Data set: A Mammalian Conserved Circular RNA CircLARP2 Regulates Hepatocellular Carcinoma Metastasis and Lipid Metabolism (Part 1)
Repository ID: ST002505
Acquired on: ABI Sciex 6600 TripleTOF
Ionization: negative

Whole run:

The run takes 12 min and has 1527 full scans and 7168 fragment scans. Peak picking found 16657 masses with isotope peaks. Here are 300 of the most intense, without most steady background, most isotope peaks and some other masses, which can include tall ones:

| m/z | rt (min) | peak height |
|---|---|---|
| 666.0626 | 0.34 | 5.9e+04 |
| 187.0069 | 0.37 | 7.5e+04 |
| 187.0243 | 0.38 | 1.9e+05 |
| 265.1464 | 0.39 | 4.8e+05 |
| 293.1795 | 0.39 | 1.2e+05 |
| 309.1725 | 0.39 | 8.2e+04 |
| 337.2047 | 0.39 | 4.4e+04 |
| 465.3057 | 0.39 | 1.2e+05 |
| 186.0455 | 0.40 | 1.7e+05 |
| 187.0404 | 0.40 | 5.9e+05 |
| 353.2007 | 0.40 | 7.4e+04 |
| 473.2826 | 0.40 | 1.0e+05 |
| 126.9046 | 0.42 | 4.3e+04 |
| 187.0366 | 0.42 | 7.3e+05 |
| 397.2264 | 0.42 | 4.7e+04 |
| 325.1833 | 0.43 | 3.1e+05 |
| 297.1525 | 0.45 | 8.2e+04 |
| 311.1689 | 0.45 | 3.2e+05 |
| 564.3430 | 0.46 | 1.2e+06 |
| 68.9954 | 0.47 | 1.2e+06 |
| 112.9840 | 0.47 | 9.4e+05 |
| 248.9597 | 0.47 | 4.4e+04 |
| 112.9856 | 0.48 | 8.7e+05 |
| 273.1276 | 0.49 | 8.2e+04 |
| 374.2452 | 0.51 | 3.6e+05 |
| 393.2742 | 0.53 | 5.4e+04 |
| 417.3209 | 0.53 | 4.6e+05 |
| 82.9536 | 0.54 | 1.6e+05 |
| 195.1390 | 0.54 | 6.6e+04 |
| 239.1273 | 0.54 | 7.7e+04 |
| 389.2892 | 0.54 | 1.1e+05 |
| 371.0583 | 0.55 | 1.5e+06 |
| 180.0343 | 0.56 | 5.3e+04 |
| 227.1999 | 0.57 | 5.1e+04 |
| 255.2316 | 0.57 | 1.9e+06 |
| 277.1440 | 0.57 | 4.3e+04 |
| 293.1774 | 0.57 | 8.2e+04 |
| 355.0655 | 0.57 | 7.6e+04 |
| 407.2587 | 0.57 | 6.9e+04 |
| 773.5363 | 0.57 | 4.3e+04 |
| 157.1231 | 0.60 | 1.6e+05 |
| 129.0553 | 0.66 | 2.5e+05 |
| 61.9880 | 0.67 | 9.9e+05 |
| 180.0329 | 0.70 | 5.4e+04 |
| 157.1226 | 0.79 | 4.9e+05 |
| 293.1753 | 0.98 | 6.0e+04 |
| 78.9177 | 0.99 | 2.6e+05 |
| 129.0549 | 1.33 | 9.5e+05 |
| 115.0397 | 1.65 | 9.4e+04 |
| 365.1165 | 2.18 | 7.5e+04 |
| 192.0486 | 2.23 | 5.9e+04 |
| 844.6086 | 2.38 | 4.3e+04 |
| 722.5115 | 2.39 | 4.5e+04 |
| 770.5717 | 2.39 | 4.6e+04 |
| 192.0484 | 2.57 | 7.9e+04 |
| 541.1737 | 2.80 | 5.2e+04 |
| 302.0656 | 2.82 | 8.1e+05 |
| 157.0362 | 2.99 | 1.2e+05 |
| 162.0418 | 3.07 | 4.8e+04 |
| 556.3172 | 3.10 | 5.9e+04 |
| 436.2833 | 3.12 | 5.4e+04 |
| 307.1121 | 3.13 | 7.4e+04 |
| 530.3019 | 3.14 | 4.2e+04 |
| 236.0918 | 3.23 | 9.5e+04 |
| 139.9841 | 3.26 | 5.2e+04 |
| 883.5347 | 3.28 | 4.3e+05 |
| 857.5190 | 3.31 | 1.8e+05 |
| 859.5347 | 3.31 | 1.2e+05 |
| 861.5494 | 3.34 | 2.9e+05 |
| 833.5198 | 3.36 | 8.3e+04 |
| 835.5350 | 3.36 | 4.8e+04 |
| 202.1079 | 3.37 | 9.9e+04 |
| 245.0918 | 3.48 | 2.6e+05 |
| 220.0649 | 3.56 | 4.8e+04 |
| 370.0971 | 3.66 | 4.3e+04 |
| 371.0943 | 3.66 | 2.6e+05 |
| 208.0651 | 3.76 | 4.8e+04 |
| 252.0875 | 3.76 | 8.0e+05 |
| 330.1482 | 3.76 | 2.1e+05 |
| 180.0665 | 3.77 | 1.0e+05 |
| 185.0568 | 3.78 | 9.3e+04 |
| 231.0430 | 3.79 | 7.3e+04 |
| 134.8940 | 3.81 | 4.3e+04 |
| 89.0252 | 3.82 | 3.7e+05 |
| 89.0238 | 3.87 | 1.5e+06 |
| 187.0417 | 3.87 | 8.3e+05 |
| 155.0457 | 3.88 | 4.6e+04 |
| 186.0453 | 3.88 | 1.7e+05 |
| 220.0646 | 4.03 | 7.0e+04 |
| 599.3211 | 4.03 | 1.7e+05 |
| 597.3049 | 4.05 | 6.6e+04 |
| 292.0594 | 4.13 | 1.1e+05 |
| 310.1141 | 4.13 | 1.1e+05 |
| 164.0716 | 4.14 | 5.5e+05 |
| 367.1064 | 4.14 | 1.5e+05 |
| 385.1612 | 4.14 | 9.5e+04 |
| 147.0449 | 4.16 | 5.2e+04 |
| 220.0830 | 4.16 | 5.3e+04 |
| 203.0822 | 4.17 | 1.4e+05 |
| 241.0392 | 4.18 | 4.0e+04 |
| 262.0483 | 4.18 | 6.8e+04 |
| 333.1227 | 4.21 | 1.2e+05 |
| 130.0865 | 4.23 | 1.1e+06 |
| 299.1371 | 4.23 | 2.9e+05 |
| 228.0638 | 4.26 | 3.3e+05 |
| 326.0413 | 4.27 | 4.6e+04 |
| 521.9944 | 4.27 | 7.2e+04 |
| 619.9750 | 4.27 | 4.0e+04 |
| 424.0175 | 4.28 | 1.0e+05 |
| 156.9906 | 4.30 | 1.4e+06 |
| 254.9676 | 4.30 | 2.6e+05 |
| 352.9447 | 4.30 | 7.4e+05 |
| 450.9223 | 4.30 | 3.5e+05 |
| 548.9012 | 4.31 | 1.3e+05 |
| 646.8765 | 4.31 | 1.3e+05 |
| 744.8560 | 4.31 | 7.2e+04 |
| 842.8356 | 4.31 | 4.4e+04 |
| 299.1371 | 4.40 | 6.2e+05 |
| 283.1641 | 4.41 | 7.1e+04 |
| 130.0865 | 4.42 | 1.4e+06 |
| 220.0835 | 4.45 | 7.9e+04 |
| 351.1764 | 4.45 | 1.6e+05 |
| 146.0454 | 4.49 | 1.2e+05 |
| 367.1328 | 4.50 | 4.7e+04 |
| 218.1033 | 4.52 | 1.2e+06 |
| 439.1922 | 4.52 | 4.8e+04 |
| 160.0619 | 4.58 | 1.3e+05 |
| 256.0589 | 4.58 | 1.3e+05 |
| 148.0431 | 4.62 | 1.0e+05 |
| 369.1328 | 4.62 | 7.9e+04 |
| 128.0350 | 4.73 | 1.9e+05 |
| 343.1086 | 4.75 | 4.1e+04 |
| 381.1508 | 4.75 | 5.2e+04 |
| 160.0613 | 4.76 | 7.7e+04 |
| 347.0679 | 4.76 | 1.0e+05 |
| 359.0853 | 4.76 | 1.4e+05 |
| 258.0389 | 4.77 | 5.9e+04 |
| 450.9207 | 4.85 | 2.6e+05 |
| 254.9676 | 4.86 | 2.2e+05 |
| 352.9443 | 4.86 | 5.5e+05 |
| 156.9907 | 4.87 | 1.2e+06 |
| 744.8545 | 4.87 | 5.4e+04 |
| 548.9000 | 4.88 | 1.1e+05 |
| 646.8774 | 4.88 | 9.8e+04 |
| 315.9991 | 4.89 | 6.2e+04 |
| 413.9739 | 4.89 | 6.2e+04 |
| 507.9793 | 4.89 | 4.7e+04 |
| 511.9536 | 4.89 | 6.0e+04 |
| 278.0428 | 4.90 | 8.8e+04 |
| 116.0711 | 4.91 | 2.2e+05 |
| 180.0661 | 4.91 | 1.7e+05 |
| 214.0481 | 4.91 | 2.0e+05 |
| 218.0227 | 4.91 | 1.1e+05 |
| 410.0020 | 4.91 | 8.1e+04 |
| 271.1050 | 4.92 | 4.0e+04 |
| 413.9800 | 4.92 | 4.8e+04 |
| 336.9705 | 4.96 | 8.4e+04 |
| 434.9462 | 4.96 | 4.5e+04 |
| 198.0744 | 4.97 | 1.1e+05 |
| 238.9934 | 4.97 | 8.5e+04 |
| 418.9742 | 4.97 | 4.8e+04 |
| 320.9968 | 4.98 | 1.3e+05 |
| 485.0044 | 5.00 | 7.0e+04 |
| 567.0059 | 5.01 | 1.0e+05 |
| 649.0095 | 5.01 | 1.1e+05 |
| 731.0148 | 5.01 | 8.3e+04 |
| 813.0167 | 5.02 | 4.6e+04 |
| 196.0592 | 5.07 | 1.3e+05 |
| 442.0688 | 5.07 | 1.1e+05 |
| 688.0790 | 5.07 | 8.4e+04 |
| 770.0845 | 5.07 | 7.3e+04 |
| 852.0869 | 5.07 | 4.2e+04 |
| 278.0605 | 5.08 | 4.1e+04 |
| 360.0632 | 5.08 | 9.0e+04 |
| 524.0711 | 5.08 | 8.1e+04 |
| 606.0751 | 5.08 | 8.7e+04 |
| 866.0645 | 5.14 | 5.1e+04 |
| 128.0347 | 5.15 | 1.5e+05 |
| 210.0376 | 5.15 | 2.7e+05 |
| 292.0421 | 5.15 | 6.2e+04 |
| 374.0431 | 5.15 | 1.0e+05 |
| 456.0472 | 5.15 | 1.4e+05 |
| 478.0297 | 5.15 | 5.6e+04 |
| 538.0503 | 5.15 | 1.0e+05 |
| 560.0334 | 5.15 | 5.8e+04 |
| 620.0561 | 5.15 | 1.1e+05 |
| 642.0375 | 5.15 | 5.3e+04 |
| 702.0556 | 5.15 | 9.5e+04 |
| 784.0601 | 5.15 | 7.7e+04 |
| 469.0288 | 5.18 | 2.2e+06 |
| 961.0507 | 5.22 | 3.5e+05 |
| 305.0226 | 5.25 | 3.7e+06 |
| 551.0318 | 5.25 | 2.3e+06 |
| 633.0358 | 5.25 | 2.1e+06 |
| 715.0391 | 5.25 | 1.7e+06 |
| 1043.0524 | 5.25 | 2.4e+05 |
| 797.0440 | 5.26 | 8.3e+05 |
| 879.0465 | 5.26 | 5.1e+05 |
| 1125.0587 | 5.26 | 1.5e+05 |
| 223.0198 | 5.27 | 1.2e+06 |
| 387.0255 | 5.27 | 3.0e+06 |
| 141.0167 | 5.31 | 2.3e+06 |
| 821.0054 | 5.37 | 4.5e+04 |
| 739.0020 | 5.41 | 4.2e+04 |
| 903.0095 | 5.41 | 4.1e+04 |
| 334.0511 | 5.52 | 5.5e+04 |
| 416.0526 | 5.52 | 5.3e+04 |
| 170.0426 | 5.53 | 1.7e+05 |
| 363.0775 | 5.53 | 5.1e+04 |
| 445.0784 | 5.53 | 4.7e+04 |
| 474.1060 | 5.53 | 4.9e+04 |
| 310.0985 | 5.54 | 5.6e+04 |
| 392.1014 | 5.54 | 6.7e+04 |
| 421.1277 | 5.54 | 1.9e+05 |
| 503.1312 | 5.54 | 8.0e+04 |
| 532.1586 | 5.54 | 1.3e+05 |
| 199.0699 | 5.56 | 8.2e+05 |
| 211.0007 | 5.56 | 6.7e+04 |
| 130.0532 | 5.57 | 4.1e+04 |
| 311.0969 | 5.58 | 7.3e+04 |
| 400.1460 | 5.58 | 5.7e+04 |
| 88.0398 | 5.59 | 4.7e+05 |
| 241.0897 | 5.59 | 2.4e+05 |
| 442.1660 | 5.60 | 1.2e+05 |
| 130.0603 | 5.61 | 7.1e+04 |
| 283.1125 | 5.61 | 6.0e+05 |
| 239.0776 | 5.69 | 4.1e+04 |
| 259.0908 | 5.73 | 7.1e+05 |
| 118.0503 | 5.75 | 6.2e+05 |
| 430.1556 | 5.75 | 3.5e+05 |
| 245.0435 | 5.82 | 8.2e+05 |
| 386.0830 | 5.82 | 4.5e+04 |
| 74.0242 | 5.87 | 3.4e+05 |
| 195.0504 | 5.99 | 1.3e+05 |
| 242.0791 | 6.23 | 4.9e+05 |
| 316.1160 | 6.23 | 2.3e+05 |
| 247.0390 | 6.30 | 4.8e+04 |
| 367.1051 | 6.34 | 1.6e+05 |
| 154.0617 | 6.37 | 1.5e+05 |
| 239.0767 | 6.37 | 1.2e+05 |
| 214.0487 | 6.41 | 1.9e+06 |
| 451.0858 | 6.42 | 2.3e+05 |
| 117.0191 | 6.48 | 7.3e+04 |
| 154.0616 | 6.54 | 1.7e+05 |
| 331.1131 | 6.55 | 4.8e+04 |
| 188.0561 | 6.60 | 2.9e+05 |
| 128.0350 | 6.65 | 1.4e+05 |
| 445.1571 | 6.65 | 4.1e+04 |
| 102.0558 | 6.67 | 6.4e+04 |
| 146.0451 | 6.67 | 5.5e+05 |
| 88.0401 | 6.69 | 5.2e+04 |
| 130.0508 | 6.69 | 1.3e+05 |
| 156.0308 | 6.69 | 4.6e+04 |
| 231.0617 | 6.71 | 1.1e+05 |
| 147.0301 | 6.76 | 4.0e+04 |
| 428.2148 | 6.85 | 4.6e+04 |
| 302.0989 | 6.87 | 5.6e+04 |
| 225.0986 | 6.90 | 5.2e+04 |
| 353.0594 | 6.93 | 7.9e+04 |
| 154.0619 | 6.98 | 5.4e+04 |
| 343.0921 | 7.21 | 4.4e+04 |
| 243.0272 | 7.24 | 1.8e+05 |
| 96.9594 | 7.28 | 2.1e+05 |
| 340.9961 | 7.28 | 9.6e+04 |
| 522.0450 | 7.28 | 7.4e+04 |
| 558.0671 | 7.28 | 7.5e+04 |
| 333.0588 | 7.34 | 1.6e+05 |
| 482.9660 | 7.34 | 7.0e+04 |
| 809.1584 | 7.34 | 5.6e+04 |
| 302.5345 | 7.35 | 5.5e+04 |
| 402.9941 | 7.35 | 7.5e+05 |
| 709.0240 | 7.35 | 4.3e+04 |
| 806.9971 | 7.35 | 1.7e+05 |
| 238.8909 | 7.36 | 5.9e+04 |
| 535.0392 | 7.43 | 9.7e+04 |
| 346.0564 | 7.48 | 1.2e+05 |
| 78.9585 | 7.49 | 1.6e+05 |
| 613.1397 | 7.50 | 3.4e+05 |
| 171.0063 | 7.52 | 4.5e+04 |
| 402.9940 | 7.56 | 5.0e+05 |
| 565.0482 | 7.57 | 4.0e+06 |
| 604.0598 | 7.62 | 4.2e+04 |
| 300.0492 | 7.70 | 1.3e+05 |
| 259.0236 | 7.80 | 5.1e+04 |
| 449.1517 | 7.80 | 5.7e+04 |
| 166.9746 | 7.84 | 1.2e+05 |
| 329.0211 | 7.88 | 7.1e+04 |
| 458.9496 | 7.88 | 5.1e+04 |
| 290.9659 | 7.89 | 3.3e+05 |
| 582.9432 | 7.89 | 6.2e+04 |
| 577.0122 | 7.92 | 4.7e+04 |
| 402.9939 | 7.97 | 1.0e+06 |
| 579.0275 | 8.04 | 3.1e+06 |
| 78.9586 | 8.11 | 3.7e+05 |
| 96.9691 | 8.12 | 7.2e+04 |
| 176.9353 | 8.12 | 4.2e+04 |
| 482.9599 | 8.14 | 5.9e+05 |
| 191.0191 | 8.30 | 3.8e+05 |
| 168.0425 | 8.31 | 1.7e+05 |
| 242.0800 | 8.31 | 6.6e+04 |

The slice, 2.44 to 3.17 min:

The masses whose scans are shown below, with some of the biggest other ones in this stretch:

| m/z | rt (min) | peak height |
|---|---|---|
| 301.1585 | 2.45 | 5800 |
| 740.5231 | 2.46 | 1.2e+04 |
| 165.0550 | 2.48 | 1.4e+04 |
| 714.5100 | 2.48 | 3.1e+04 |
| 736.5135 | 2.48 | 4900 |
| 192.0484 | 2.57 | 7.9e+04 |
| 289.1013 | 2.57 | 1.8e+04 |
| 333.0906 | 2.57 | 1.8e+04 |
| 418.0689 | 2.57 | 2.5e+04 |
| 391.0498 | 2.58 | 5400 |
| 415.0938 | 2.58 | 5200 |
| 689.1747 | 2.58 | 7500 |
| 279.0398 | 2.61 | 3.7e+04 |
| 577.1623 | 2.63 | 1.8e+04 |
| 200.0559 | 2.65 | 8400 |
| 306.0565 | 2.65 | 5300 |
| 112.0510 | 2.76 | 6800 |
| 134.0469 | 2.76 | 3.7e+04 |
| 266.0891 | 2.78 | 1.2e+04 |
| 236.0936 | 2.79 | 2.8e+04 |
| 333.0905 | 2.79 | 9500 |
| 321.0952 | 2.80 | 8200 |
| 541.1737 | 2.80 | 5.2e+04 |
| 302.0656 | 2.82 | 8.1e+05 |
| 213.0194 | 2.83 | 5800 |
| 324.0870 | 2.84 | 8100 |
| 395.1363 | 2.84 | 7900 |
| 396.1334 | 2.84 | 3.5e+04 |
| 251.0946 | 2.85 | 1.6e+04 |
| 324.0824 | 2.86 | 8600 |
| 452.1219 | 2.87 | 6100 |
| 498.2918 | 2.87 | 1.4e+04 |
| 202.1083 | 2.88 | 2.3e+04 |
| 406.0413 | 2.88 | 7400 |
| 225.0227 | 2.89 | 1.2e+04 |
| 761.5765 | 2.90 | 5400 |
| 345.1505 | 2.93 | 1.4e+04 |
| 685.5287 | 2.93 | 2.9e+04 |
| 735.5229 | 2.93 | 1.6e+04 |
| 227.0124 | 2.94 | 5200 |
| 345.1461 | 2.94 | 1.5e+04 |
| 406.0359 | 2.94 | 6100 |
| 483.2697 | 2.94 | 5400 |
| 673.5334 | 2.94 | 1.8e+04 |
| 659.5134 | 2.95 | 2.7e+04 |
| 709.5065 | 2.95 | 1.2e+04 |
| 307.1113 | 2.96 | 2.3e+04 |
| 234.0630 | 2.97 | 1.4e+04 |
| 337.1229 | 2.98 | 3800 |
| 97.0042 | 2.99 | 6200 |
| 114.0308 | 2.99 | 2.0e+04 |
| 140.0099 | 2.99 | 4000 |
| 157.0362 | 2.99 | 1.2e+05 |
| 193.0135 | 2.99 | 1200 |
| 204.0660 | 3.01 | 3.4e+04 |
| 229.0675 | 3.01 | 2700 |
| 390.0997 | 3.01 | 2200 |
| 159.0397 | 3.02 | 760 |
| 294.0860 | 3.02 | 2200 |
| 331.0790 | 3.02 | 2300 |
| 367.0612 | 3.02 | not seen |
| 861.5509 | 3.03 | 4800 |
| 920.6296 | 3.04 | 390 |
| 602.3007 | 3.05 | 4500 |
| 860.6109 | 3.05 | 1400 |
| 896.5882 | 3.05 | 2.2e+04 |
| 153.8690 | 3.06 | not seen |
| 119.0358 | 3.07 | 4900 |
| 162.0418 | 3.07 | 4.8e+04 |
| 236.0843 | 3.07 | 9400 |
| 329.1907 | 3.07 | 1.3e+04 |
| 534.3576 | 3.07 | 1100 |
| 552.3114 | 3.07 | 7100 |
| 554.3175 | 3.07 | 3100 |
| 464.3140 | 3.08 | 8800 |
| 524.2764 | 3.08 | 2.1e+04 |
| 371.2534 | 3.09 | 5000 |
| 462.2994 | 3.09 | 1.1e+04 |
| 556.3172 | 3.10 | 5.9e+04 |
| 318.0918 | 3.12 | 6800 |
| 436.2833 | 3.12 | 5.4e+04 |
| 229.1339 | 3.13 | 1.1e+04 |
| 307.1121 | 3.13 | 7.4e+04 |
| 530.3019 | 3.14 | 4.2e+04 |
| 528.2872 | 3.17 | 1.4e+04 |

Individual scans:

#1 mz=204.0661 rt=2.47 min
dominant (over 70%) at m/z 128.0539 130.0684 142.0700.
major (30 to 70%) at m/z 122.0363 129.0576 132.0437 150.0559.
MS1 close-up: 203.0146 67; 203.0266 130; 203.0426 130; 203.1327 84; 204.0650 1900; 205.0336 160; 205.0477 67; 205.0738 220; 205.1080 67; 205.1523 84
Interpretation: Ion formula C11H10NO3-; adduct and structure open. Some main peaks are unassigned, so the spectrum may be mixed.

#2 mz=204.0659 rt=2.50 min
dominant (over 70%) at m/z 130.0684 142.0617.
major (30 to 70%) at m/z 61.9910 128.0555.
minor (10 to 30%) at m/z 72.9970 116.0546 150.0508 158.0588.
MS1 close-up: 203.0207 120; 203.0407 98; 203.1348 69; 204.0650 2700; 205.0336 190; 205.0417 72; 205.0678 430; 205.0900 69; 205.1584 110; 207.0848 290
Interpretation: Ion formula C11H10NO3-; adduct and structure open. Some main peaks are unassigned, so the spectrum may be mixed.

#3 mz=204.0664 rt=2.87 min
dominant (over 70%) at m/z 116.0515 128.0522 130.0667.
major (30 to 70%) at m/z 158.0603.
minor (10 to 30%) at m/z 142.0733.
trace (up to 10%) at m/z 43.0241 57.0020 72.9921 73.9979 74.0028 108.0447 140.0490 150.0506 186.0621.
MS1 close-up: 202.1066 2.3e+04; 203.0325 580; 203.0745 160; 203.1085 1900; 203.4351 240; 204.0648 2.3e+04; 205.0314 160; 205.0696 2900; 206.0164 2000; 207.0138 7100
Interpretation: Ion formula C11H10NO3-; adduct and structure open. (p = 0.92).
Peak assignments:
  72.9921 C2HO3-
  116.0515 C8H6N- loss of C3H4O3
  130.0667 C9H8N- loss of C2H2O3
  158.0603 C10H8NO- loss of CH2O2

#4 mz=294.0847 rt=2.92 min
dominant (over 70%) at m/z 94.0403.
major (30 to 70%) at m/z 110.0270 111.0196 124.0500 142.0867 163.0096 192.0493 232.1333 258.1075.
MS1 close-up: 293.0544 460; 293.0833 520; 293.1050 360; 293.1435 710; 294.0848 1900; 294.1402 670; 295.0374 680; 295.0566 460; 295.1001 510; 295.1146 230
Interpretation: Ion formula probably C11H12N5O5-. This ion alone may not settle the call. (p = 0.70).
Peak assignments:
  94.0403 C4H4N3-
  111.0196 C4H3N2O2-

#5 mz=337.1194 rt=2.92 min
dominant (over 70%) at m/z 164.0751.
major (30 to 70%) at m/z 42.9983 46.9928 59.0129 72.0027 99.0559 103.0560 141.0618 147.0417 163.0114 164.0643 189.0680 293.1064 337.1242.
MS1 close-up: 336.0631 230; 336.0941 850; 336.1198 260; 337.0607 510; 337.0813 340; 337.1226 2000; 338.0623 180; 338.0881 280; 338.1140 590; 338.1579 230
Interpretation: C19H17N2O4-; most likely C19H18N2O4 as [M-H]-. No structure assigned.

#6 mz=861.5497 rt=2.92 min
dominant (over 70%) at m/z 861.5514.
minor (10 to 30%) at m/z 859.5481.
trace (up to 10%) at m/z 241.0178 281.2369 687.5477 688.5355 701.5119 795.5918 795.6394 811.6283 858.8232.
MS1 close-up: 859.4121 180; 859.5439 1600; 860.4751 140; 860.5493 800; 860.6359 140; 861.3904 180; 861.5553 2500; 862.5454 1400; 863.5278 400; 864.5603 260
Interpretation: Ion formula probably C45H82O13P-.

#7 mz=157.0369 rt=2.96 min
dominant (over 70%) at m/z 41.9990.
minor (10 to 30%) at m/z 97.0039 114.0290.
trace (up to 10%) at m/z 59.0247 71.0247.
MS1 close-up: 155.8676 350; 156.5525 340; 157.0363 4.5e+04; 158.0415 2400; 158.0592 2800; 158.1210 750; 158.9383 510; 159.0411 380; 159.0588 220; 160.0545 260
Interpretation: Level 2: Allantoin | C4H6N4O3 | [M-H]- | NC(=O)NC1NC(=O)NC1=O Stereochemistry is not determined. (Organoheterocyclic compounds / Azoles).
Peak assignments:
  41.9990 CNO- cyanate
  71.0247 C2H3N2O- loss of C2H2N2O2
  97.0039 C3HN2O2- loss of CH4N2O

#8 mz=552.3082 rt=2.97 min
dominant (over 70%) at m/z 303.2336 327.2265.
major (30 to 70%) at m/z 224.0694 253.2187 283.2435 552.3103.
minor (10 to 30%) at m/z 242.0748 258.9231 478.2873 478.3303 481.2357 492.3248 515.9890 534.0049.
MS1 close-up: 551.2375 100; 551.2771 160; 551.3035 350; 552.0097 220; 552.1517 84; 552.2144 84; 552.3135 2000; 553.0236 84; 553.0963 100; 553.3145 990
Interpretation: C29H47NO7P-; most likely C29H48NO7P as [M-H]-. No structure assigned. (p = 0.90). Likely class: Glycerophospholipids. A better scan would help confirm this.
Peak assignments:
  224.0694 C7H15NO5P-
  253.2187 C16H29O2-
  283.2435 C21H31-
  303.2336 C20H31O2-
  481.2357 C25H38O7P- loss of C4H9N
  552.3103 precursor
Ranked candidates for C29H48NO7P [M-H]-:
  CCC=CCC=CCC=CCC=CCC=CCC=CCCC(=O)OCC(O)COP(=O)(O)OCCN(C)C (in silico) (0.12)
  other (0.88)

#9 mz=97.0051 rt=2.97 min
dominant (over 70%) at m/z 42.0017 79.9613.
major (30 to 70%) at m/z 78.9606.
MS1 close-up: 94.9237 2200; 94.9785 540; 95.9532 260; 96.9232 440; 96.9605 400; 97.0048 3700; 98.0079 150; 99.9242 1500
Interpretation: Comes out with scan 7, whose fragments include this mass, so it may be a piece formed before the scan. From this scan alone: Reads as inorganic or metal-containing ion. (p = 0.80)

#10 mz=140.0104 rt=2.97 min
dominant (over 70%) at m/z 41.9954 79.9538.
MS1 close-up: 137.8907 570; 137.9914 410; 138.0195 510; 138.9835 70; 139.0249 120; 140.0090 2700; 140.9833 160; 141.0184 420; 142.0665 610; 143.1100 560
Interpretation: Ion formula probably C4H2N3O3-. A better scan would help confirm this. Some main peaks are unassigned, so the spectrum may be mixed.

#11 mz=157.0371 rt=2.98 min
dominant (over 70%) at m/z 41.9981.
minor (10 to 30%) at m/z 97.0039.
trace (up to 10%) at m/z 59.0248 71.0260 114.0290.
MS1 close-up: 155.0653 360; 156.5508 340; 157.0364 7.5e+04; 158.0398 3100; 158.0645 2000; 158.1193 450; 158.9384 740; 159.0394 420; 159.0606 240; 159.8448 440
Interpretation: C4H6N4O3, seen as [M-H]-. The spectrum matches Allantoin, NC(=O)NC1NC(=O)NC1=O (MSI level 2).
Peak assignments:
  41.9981 CNO- cyanate
  71.0260 C2H3N2O- loss of C2H2N2O2
  97.0039 C3HN2O2- loss of CH4N2O

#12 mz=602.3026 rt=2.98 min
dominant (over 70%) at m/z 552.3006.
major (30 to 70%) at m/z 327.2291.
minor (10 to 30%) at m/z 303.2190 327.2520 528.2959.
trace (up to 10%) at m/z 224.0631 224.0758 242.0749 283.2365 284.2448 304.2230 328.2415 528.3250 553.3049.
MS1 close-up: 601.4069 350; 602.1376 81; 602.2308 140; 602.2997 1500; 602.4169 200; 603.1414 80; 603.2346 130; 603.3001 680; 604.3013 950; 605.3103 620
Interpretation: Ion formula probably C30H50ClNO7P-. A better scan would help confirm this.

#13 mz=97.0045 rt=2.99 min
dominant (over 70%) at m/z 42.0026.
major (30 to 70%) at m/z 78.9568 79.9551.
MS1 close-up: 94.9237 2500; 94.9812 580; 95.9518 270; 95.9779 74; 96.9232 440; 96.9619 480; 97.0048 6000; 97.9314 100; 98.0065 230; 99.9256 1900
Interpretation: Appears at about the same time as scan 7, which has this ion among its fragments, so it may be a piece formed before the scan. Going by this scan only: Reads as inorganic or metal-containing ion. (p = 0.80)

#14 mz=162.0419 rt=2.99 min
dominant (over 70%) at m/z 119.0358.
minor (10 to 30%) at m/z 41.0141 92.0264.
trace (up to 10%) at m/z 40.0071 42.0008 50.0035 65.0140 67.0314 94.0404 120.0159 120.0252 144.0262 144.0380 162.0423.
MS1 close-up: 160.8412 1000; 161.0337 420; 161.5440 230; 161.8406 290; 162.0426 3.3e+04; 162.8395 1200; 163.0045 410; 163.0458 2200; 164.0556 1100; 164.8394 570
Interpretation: Level 2: Pterin | C6H5N5O | [M-H]- | N=c1nc(O)c2nccnc2[nH]1.
Peak assignments:
  50.0035 C3N-
  65.0140 C3HN2- loss of C3H3N3O
  67.0314 C3H3N2- loss of C3HN3O
  94.0404 C4H4N3- loss of C2N2O
  119.0358 C5H3N4- loss of HNCO
  162.0423 precursor

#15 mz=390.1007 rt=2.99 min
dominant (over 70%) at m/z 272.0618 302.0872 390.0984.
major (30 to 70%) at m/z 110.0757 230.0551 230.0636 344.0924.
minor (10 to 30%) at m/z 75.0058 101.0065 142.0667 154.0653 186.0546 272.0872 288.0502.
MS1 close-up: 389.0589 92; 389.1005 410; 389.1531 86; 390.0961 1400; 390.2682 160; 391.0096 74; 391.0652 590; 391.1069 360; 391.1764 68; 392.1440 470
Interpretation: Losses from the precursor: CH2O2 to 344.0924. Small ions: 142.0667 C10H8N-. No confident formula. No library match.

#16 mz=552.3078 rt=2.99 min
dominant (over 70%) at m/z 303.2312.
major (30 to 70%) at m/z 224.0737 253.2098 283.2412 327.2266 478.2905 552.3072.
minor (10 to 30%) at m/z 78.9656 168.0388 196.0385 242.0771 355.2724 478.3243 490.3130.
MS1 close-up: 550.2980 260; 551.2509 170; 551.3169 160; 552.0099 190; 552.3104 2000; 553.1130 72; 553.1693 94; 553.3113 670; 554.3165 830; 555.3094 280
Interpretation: C29H47NO7P-; most likely C29H48NO7P as [M-H]-. No structure assigned. (p = 0.90). Likely class: Glycerophospholipids. A better scan would help confirm this.
Peak assignments:
  283.2412 C21H31-
  303.2312 C20H31O2-
  552.3072 precursor
Ranked candidates for C29H48NO7P [M-H]-:
  CCC=CCC=CCC=CCC=CCC=CCC=CCCC(=O)OCC(O)COP(=O)(O)OCCN(C)C (in silico) (0.12)
  other (0.88)

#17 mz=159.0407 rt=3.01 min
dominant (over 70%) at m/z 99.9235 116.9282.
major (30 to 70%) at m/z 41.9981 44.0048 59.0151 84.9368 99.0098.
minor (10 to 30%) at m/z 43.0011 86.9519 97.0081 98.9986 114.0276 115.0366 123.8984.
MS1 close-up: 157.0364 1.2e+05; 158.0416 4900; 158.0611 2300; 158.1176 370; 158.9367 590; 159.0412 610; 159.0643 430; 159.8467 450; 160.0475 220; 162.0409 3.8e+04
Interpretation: Ion formula probably C5H7N2O4-. A better scan would help confirm this. Some main peaks are unassigned, so the spectrum may be mixed. The spectrum may be mixed.

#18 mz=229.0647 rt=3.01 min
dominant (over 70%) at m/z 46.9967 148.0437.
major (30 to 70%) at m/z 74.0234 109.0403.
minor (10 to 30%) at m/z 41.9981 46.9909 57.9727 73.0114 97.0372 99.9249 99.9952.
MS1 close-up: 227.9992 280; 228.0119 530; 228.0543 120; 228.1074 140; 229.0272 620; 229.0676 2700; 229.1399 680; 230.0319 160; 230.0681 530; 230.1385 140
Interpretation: Small ions: 74.0234 C2H4NO2-. Possible markers: 74.0234 (glycinate). Ranked ion formulas (unconfirmed): C9H13N2O3S-, score 0.36. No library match.

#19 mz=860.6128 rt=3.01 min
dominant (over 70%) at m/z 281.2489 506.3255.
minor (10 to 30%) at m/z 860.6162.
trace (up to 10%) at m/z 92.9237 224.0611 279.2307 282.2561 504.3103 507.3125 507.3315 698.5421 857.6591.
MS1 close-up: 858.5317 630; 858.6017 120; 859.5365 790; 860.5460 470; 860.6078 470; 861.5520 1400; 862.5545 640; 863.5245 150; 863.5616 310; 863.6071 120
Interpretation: C46H86NO13-; most likely C46H87NO13 as [M-H]-. No structure assigned. A better scan would help confirm this. (p = 0.76) The spectrum may be mixed.
Peak assignments:
  279.2307 C18H31O2-
  281.2489 C18H33O2-
  507.3125 C25H47O10-
  860.6162 precursor

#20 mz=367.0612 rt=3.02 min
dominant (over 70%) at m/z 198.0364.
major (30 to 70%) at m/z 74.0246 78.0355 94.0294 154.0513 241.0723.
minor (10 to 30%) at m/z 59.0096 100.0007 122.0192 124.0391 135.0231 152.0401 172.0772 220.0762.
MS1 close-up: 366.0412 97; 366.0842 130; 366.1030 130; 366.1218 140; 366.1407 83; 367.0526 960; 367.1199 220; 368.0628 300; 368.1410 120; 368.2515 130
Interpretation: Small ions: 78.0355 C5H4N-, 74.0246 C2H4NO2-. Possible markers: 74.0246 (glycinate). No confident formula. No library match.

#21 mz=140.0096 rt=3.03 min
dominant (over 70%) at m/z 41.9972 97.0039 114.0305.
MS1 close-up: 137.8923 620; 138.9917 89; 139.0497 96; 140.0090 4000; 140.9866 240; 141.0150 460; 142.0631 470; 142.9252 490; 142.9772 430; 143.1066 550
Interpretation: Ion formula probably C4H2N3O3-. A better scan would help confirm this. (p = 0.80).
Peak assignments:
  41.9972 CNO- loss of C3H2N2O2
  97.0039 C3HN2O2- loss of HNCO

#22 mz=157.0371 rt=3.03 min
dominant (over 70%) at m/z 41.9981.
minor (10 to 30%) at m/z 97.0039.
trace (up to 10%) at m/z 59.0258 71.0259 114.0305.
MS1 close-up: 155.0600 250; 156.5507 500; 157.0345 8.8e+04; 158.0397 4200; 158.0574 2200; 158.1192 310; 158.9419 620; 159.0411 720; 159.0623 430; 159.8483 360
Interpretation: [M-H]- of Allantoin (C4H6N4O3); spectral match. NC(=O)NC1NC(=O)NC1=O Isomers are not excluded. Class: Organoheterocyclic compounds / Azoles.
Peak assignments:
  41.9981 CNO- cyanate
  71.0259 C2H3N2O- loss of C2H2N2O2
  97.0039 C3HN2O2- loss of CH4N2O
  114.0305 C3H4N3O2- loss of HNCO

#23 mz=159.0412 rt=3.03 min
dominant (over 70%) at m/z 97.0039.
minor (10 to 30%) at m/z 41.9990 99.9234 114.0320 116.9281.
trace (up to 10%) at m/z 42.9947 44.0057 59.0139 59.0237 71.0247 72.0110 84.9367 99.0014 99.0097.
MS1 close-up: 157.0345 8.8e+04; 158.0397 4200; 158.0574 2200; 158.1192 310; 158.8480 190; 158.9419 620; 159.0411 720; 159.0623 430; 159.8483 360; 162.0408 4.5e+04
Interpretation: Small ions: 71.0247 C2H3N2O-, 59.0139 C2H3O2-. No confident formula. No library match. The spectrum may be mixed.

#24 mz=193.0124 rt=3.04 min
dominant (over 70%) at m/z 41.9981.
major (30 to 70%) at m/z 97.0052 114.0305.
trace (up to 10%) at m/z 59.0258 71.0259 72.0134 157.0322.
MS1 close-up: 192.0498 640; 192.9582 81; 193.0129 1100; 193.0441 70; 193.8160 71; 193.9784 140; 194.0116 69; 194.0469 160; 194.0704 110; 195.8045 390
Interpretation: Appears at about the same time as scan 7, and the two masses fit one molecule, C4H6N4O3, as [M-H]- there and [M+Cl]- here. [M+Cl]- of C4H6N4O3, probably Allantoin, NC(=O)NC1N=C(O)N=C1O. (p = 0.89).
Peak assignments:
  41.9981 CNO- cyanate
  71.0259 C2H3N2O-
  114.0305 C3H4N3O2- loss of CH2ClNO
Ranked candidates for C4H6N4O3 [M+Cl]-:
  Allantoin, NC(=O)NC1N=C(O)N=C1O (0.89)
  other (0.11)

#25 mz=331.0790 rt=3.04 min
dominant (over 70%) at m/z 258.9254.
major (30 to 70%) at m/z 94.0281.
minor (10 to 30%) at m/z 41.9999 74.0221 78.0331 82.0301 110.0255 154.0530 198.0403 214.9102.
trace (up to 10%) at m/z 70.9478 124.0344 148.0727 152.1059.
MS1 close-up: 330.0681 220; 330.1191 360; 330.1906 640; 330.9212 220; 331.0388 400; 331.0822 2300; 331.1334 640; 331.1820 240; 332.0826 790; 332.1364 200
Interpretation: Small ions: 110.0255 C5H4NO2-, 82.0301 C4H4NO-. No confident formula. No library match.

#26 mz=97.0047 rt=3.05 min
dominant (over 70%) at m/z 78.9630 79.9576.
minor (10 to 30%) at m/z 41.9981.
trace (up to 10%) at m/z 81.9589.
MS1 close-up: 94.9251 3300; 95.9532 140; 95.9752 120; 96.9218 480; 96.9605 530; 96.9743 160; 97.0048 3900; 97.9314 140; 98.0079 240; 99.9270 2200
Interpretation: Comes out with scan 7, whose fragments include this mass, so it may be a piece formed before the scan. Going by this scan only: Reads as inorganic or metal-containing ion. (p = 0.80)

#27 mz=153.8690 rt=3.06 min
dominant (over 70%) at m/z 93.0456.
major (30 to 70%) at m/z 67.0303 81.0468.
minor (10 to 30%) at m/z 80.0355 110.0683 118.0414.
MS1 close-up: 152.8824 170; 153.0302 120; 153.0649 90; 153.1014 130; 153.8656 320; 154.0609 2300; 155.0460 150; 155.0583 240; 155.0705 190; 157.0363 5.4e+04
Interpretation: No confident formula. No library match.

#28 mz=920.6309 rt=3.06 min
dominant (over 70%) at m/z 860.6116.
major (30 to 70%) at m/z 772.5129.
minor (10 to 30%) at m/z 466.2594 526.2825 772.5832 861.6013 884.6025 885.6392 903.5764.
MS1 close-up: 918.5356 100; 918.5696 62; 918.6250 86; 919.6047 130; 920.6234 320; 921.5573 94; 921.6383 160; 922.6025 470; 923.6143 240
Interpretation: Appears at about the same time as scan 19, and together they fit one molecule, C46H87NO13, as [M-H]- there and [M+CH3COO]- here. Tentatively the lipid Hex2Cer 34:1;O2 (C46H87NO13, [M+CH3COO]-). (p = 0.57).
Peak assignments:
  466.2594 C28H36NO5-
  526.2825 C23H44NO12-
  772.5832 C39H82NO13-
  860.6116 C46H86NO13- loss of C2H4O2
  884.6025 C48H86NO13- loss of 2 H2O

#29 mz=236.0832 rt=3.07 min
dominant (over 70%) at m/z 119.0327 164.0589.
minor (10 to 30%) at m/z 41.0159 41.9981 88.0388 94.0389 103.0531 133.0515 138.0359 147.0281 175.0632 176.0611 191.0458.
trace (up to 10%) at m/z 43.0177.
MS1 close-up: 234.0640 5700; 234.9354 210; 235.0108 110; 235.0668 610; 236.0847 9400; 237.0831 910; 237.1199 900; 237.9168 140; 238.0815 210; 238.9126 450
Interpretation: Losses from the precursor: C2H4O2 to 176.0611. Small ions: 43.0177 C2H3O-. No confident formula. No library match.

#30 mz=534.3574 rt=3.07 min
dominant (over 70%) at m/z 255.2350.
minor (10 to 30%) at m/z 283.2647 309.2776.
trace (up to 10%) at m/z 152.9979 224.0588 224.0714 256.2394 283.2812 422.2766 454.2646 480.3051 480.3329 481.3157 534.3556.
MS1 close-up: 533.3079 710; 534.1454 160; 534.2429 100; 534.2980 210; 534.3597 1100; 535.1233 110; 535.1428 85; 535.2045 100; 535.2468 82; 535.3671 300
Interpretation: Ion formula probably C27H53NO7P-. This ion alone may not settle the call.

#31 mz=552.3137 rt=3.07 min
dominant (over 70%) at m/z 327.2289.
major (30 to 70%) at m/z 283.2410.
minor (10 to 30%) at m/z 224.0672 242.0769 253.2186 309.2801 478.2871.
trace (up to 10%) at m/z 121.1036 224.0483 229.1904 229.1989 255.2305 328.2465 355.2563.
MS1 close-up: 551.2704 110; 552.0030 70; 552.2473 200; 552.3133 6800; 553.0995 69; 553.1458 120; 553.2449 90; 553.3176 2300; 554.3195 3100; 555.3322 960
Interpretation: C29H47NO7P-; most likely C29H48NO7P as [M-H]-. No structure assigned. (p = 0.91). Likely class: Glycerophospholipids.
Peak assignments:
  224.0672 C7H15NO5P-
  253.2186 C16H29O2-
  255.2305 C16H31O2-
  283.2410 C21H31-
  309.2801 C20H37O2-
  327.2289 C15H36O5P-
  328.2465 C18H34NO4-
Ranked candidates for C29H48NO7P [M-H]-:
  CCC=CCC=CCC=CCC=CCC=CCC=CCCC(=O)OCC(O)COP(=O)(O)OCCN(C)C (in silico) (0.13)
  other (0.87)

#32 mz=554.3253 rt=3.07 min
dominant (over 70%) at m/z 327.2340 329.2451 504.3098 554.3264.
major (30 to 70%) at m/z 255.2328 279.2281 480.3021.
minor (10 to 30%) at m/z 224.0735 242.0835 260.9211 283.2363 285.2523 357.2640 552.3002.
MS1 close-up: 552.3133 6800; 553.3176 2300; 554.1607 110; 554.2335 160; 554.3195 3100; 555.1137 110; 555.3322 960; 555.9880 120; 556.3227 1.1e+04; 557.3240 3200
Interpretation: Tentatively the lipid LPE 22:2 (C27H52NO7P, [M+Na-2H]-). This ion alone may not settle the call. (p = 0.65).
Peak assignments:
  242.0835 C14H12NO3-
  255.2328 C16H31O2-
  279.2281 C16H32NaO2-
  329.2451 C20H34NaO2-
  554.3264 precursor

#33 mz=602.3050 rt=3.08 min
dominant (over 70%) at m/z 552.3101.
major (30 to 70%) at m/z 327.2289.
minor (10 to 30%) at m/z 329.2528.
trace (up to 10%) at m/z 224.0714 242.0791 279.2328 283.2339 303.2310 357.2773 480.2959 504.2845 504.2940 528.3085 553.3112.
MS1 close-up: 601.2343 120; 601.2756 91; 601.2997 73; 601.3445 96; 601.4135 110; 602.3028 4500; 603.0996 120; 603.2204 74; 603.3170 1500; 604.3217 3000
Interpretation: Ion formula probably C30H50ClNO7P-. A better scan would help confirm this.

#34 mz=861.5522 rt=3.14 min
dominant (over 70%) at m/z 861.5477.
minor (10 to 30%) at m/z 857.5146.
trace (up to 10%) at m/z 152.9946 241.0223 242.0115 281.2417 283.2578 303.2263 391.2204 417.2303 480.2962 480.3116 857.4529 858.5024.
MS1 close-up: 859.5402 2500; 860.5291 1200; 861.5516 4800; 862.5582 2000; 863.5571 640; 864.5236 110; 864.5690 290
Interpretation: Ion formula probably C45H82O13P-.

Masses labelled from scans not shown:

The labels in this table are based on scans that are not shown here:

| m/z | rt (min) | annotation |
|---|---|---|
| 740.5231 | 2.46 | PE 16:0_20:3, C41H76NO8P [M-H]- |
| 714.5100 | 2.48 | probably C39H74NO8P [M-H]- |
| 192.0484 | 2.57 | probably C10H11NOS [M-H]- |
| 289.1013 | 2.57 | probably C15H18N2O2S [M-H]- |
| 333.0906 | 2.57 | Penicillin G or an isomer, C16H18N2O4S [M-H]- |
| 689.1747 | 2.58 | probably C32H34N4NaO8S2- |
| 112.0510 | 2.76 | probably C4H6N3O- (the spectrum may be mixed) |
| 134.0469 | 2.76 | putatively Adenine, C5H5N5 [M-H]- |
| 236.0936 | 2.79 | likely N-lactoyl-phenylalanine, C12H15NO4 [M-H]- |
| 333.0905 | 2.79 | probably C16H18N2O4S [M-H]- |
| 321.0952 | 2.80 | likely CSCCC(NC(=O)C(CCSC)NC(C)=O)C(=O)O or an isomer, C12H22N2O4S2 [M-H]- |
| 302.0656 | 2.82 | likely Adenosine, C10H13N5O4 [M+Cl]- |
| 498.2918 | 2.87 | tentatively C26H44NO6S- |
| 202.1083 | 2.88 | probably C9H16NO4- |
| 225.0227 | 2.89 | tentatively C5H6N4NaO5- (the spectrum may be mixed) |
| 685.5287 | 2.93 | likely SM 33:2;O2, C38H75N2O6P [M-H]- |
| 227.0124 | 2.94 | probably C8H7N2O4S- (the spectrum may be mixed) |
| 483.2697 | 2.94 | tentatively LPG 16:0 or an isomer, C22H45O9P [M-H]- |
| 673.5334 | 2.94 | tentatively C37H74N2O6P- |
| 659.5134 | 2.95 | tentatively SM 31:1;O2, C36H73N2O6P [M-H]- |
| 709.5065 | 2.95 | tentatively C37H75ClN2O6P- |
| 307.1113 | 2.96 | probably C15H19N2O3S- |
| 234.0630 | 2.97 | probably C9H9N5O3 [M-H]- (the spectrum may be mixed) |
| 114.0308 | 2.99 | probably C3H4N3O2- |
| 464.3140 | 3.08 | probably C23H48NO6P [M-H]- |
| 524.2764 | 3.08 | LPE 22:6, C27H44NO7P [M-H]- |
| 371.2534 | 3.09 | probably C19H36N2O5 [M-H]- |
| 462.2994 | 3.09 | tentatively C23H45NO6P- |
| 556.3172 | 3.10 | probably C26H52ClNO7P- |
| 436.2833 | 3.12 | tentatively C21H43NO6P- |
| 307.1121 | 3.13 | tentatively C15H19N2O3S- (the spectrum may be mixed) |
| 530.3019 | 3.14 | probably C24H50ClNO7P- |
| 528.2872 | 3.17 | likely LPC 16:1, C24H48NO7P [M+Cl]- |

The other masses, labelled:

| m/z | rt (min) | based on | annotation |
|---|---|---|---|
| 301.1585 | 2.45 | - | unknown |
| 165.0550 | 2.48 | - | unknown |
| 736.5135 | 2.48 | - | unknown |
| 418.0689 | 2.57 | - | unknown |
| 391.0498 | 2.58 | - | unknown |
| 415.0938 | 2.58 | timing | probably [M-H+CH3COONa]- of the molecule that gives 333.0906 (Penicillin G or an isomer) |
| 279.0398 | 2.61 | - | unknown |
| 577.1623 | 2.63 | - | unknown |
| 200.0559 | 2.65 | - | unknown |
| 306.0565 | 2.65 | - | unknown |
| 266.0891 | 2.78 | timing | probably [M-H]- of the molecule that gives 302.0656 (likely Adenosine) |
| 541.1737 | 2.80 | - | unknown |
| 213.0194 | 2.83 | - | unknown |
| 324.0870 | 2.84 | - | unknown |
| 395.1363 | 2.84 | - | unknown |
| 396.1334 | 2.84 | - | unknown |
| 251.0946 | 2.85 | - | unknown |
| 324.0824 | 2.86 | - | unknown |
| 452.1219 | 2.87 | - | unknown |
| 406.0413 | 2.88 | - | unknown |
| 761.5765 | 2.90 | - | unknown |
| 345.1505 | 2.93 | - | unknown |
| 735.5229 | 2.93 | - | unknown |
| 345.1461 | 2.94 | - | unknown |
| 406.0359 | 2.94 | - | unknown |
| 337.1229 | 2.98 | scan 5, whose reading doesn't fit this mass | unknown |
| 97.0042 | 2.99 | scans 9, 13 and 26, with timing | probably an in-source fragment of the molecule that gives 157.0362 (putatively Allantoin) |
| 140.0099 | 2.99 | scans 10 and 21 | tentatively C4H2N3O3- (the spectrum may be mixed) |
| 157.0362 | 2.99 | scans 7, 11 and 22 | putatively Allantoin, C4H6N4O3 [M-H]- |
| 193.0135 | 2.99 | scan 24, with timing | probably [M+Cl]- of the molecule that gives 157.0362 (putatively Allantoin) |
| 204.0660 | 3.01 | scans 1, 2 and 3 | probably C11H10NO3- (the spectrum may be mixed) |
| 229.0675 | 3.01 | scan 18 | unknown |
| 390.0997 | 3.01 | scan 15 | unknown |
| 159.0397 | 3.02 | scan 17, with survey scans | probably an isotope peak of 157.0362, and not the ion that its scan alone suggests |
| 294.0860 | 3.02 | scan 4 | tentatively C11H12N5O5- |
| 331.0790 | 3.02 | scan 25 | unknown |
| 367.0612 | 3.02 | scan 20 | unknown |
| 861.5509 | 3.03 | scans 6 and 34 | tentatively C45H82O13P- |
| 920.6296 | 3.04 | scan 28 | tentatively Hex2Cer 34:1;O2, C46H87NO13 [M+CH3COO]- |
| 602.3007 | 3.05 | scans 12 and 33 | tentatively C30H50ClNO7P- |
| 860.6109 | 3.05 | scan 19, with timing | probably [M-H]- of the molecule that gives 920.6296 (tentatively Hex2Cer 34:1;O2) |
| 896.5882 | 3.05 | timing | probably [M+Cl]- of the molecule that gives 920.6296 (tentatively Hex2Cer 34:1;O2) |
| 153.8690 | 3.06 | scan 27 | unknown |
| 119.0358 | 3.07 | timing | probably an in-source fragment of the molecule that gives 162.0418 (putatively Pterin) |
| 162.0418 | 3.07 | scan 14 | putatively Pterin, C6H5N5O [M-H]- |
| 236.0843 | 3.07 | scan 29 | unknown |
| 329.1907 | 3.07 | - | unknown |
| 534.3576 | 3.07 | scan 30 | tentatively C27H53NO7P- |
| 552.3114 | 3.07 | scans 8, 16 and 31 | probably C29H48NO7P [M-H]- |
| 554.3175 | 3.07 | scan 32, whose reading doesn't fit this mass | unknown |
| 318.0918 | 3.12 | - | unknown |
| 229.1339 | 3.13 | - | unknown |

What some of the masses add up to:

- At 2.57 min, 2 masses probably come from one molecule, Penicillin G or an isomer (C16H18N2O4S): 333.0906 [M-H]- and 415.0938 [M-H+CH3COONa]-.
- At 2.82 min, 2 masses probably come from one molecule, likely Adenosine (C10H13N5O4): 302.0656 [M+Cl]- and 266.0891 [M-H]-.
- At 2.99 min, 3 masses probably come from one molecule, putatively Allantoin (C4H6N4O3): 157.0362 [M-H]-, 193.0135 [M+Cl]- and 97.0042 fragment.
- At 3.04 min, 3 masses probably come from one molecule, tentatively Hex2Cer 34:1;O2 (C46H87NO13): 920.6296 [M+CH3COO]-, 860.6109 [M-H]- and 896.5882 [M+Cl]-.
- At 3.07 min, 2 masses probably come from one molecule, putatively Pterin (C6H5N5O): 162.0418 [M-H]- and 119.0358 fragment.